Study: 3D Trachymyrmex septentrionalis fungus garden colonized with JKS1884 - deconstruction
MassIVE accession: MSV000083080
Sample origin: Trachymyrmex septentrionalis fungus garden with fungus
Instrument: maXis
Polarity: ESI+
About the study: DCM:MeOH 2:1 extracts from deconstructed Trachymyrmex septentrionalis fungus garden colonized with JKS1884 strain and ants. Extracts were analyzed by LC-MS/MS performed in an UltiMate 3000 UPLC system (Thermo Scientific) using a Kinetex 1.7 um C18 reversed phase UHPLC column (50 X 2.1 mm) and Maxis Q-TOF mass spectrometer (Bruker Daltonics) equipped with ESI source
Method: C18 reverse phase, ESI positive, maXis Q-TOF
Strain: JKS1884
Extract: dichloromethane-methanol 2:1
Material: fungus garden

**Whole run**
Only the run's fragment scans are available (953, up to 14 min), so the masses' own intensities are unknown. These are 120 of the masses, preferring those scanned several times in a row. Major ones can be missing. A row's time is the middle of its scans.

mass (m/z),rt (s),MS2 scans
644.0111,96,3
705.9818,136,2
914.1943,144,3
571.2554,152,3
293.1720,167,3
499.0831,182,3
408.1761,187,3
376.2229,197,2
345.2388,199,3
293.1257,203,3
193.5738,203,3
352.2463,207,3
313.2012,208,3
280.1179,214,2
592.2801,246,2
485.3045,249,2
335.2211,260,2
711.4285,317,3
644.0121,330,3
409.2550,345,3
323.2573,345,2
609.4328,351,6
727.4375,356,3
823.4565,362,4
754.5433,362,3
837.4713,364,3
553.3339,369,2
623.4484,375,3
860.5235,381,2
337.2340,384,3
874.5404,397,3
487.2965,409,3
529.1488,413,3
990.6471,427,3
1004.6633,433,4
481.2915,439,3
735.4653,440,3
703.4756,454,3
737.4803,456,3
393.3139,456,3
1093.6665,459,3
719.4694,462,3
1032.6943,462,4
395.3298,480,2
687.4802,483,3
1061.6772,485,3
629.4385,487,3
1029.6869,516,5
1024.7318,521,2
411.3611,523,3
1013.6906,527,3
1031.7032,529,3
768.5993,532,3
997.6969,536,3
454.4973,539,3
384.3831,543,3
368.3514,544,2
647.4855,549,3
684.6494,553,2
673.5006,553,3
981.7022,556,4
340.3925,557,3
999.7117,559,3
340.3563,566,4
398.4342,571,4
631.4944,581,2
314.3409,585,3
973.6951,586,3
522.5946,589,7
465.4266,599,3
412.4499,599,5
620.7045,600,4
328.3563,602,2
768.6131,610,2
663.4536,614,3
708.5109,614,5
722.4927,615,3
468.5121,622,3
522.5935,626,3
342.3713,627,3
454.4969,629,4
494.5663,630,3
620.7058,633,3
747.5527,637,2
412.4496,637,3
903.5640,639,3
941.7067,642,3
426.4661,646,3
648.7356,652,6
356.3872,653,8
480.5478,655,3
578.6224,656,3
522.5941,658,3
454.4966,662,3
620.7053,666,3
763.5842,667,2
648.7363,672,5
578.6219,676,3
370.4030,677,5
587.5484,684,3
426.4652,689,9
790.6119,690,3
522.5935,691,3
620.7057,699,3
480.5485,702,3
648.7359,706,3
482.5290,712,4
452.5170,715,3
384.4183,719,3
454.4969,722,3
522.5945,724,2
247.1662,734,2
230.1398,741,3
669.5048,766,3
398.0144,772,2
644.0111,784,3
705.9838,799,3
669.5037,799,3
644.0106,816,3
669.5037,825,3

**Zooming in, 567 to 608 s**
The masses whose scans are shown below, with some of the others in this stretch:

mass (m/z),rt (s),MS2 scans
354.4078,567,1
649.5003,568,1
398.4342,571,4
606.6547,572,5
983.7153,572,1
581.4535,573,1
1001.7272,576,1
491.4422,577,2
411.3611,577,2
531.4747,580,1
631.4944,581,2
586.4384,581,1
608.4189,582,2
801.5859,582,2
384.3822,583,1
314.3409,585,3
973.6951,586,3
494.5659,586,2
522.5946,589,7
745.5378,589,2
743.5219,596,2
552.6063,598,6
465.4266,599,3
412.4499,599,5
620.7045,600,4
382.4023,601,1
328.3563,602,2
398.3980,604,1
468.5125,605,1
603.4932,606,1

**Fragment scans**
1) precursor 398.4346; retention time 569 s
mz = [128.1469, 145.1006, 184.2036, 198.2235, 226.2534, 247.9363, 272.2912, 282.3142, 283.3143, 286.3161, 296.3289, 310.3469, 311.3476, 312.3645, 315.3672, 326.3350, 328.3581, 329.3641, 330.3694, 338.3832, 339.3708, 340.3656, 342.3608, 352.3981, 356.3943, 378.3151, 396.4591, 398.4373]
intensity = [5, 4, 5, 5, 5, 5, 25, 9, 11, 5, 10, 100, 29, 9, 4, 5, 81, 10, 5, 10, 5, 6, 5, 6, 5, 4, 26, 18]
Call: Tentative composition C26H56NO+. A better scan would help confirm this. Estimated probability 0.84.
Peak formulas, by exact mass: 398.4373 = precursor; 328.3581 = C21H46NO+ (C5H10 lost); 312.3645 = C21H46N+ (C5H10O lost); 310.3469 = C21H44N+ (C5H12O lost); 226.2534 = C15H32N+

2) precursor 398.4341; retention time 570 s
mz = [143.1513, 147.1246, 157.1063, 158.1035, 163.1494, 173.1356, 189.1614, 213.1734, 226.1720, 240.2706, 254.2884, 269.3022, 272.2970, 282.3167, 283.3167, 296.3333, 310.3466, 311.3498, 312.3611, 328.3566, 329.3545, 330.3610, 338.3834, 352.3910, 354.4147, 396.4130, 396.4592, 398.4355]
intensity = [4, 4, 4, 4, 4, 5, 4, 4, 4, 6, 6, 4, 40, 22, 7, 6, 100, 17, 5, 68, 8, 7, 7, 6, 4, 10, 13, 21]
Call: Tentative composition C26H56NO+. A better scan would help confirm this. Estimated probability 0.84.
Peak formulas, by exact mass: 398.4355 = precursor; 328.3566 = C21H46NO+ (C5H10 lost); 310.3466 = C21H44N+ (C5H12O lost); 296.3333 = C20H42N+; 282.3167 = C19H40N+

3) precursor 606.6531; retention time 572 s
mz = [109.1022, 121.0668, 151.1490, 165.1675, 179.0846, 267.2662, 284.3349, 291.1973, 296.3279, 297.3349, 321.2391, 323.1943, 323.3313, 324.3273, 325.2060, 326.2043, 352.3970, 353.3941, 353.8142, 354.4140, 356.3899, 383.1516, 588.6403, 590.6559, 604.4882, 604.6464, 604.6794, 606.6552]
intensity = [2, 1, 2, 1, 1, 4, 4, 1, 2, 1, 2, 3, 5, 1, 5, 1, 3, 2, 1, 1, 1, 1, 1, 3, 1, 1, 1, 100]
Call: Fragments with one fitting formula: 151.1490 C11H19+, 109.1022 C8H13+.

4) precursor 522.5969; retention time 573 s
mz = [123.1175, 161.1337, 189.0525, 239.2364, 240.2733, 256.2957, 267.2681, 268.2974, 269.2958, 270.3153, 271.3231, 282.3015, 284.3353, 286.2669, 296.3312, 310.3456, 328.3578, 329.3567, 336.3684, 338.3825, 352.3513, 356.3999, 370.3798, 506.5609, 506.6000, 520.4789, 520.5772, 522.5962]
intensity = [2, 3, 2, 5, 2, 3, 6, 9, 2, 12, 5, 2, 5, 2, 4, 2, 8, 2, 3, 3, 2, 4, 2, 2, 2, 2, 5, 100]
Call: Tentative composition C36H76N+.

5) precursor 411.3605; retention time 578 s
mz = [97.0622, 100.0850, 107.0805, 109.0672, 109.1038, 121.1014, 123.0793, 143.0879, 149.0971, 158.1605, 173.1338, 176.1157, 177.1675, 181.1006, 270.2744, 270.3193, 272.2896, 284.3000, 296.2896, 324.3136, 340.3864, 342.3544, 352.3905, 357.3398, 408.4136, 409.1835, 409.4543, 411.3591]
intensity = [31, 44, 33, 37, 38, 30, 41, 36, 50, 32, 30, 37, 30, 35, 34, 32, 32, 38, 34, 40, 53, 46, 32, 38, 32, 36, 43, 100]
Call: Composition C29H47O+; not identified further. A better scan would help confirm this.

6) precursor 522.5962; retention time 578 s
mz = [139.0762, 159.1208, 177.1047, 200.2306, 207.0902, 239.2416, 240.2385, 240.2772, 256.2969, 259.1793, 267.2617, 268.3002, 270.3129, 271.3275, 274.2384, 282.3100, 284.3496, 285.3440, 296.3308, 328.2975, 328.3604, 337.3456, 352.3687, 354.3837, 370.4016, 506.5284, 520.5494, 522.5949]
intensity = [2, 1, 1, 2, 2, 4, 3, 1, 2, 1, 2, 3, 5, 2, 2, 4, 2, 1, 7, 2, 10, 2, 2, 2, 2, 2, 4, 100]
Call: Tentative composition C36H76N+.

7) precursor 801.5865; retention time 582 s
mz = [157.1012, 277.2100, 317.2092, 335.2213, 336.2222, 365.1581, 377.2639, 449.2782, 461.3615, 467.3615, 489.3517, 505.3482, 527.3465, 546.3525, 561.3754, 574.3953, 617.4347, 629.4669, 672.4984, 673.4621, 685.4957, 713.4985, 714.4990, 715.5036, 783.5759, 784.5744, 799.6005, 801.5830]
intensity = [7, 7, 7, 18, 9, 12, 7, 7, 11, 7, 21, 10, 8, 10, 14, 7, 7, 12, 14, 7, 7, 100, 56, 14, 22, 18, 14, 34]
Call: Neutral losses: H2O to 783.5759. Fragments with one fitting formula: 157.1012 C12H13+.

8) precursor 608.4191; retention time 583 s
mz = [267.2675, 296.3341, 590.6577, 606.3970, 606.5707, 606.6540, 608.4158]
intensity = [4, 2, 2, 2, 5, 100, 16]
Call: Tentative composition C36H60NNaO3P+. Another ion of the same compound would help confirm this.

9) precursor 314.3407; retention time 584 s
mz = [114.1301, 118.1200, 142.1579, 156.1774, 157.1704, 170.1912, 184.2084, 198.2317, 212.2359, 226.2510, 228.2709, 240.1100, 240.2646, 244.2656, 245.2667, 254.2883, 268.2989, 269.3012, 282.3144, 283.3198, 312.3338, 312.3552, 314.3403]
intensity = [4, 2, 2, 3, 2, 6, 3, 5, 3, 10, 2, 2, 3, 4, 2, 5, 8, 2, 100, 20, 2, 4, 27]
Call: Neutral losses: CH4O to 282.3144. Fragments with one fitting formula: 170.1912 C11H24N+.

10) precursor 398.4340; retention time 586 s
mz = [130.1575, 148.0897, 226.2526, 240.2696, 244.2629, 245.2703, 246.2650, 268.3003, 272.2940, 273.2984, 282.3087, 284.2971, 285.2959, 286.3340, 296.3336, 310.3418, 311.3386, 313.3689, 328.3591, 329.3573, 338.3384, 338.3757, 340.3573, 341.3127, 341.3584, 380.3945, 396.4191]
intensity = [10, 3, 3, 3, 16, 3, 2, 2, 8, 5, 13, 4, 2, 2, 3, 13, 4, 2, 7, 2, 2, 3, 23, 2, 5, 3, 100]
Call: Tentative composition C26H56NO+. A better scan would help confirm this.

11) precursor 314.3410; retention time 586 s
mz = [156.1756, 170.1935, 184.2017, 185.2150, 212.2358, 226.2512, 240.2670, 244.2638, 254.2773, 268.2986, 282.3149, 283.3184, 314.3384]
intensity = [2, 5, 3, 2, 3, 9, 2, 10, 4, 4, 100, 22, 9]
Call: Neutral losses: CH4O to 282.3149. Ranked ion formulas (unconfirmed): C20H44NO+ 0.47.

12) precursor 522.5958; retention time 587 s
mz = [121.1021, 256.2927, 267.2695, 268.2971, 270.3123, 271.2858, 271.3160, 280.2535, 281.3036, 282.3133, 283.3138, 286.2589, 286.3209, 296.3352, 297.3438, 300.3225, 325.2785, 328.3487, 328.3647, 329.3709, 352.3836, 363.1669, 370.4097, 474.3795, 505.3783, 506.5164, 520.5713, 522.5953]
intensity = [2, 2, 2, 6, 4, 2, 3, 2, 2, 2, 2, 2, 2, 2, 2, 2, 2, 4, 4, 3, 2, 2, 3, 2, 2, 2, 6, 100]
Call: Tentative composition C36H76N+.

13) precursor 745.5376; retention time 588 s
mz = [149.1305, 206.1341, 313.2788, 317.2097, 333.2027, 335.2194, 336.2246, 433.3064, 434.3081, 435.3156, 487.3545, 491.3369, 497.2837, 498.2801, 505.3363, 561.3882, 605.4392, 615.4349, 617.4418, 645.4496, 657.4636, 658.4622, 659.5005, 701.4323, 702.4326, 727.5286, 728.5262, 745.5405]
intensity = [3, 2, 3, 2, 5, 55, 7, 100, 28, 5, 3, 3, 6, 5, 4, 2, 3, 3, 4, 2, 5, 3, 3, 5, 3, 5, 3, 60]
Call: Level 4: C42H65FN10O | [M+H]+.
Peak formulas, by exact mass: 745.5405 = precursor; 727.5286 = C42H64FN10+ (H2O lost); 657.4636 = C40H58FN6O+ (C2H8N4 lost); 617.4418 = C34H53N10O+; 435.3156 = C29H40FN2+; 433.3064 = C26H37N6+; 335.2194 = C24H28F+; 333.2027 = C24H26F+

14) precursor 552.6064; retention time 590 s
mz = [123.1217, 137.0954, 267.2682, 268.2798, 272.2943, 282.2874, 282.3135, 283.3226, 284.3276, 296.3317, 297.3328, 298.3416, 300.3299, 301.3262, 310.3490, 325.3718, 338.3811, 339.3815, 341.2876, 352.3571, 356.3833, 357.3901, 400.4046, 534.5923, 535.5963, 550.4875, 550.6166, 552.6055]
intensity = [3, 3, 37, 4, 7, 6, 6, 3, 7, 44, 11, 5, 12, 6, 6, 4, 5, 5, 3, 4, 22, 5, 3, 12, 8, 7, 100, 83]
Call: Tentative composition C37H78NO+.

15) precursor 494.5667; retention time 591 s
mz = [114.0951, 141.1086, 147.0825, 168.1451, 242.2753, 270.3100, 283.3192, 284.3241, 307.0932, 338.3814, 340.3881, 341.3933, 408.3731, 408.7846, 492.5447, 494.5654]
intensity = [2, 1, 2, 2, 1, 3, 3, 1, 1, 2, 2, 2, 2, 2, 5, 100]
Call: Tentative composition C34H72N+. A better scan would help confirm this.

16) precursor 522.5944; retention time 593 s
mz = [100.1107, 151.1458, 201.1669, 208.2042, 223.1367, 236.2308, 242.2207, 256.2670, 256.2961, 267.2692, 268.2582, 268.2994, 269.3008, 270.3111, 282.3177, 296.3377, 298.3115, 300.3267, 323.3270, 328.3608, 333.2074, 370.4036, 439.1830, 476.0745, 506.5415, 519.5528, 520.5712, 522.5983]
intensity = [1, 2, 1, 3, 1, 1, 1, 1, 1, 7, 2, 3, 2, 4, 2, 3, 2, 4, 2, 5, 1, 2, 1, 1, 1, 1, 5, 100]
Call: Tentative composition C36H76N+. A better scan would help confirm this.

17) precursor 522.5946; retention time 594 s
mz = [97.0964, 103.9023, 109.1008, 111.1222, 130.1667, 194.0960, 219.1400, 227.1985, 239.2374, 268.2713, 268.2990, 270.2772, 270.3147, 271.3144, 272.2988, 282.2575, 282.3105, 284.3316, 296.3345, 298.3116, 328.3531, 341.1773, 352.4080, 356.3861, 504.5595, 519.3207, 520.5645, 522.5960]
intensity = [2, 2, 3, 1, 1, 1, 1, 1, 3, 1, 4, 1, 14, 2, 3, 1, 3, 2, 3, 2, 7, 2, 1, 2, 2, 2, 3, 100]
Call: Tentative composition C36H76N+.

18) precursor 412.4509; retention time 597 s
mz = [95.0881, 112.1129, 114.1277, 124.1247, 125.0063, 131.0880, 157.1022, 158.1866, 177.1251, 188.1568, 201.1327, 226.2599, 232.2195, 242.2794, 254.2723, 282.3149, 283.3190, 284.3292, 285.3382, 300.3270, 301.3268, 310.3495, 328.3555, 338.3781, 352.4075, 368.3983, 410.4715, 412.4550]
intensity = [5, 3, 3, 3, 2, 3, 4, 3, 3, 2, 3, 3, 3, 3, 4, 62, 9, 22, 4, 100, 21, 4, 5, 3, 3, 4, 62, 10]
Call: C27H58NO+; most likely C27H58NO as [M]+. No structure assigned. Estimated probability 0.85. Likely class: Organonitrogen compounds. A better scan would help confirm this.
Peak formulas, by exact mass: 412.4550 = precursor; 300.3270 = C19H42NO+; 282.3149 = C19H40N+

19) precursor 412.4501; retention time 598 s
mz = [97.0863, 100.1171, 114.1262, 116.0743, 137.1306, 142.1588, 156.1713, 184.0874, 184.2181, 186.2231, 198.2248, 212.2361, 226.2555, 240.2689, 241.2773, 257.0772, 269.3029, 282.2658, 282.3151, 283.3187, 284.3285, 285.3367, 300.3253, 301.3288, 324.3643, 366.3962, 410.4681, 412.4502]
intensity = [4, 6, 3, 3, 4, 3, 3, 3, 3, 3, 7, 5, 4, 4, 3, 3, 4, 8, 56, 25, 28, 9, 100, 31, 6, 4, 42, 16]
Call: C27H58NO+; most likely C27H58NO as [M]+. No structure assigned. Estimated probability 0.85. Likely class: Organonitrogen compounds. A better scan would help confirm this.
Peak formulas, by exact mass: 412.4502 = precursor; 324.3643 = C22H46N+ (C5H12O lost); 300.3253 = C19H42NO+; 282.3151 = C19H40N+; 240.2689 = C16H34N+

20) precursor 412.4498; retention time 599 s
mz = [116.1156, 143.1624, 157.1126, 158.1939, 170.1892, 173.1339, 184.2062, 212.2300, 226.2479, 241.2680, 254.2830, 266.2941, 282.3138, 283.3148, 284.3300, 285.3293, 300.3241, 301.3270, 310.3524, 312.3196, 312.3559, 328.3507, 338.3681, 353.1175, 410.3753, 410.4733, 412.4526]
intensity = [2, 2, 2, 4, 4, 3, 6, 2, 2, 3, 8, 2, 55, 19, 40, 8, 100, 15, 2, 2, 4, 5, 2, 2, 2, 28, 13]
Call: Composition C27H58NO+; not identified further. A better scan would help confirm this.

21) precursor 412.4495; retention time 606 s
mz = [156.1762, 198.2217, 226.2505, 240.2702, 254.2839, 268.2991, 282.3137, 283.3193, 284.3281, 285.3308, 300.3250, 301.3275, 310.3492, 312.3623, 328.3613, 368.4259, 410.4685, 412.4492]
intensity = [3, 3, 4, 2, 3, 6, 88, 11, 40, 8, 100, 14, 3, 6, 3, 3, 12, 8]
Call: Tentative composition C27H58NO+. A better scan would help confirm this.

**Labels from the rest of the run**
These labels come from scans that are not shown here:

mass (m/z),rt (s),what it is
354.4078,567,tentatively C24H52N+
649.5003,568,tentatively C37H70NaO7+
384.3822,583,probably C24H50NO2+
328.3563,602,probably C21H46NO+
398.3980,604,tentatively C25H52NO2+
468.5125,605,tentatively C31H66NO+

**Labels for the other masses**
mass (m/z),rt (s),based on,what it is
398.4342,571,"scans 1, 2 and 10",tentatively C26H56NO+
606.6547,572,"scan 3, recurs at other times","unknown (perhaps background, or a peak's tail)"
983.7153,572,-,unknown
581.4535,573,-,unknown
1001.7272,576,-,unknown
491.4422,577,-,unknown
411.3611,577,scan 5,probably C29H47O+
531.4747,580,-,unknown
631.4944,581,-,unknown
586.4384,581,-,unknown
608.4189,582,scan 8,tentatively C36H60NNaO3P+
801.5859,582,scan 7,unknown
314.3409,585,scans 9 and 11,unknown
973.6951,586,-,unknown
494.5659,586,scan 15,tentatively C34H72N+
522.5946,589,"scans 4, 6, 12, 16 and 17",tentatively C36H76N+
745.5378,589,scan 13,probably C42H65FN10O [M+H]+
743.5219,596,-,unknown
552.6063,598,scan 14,tentatively C37H78NO+
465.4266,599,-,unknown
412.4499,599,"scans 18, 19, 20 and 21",probably C27H58NO [M]+
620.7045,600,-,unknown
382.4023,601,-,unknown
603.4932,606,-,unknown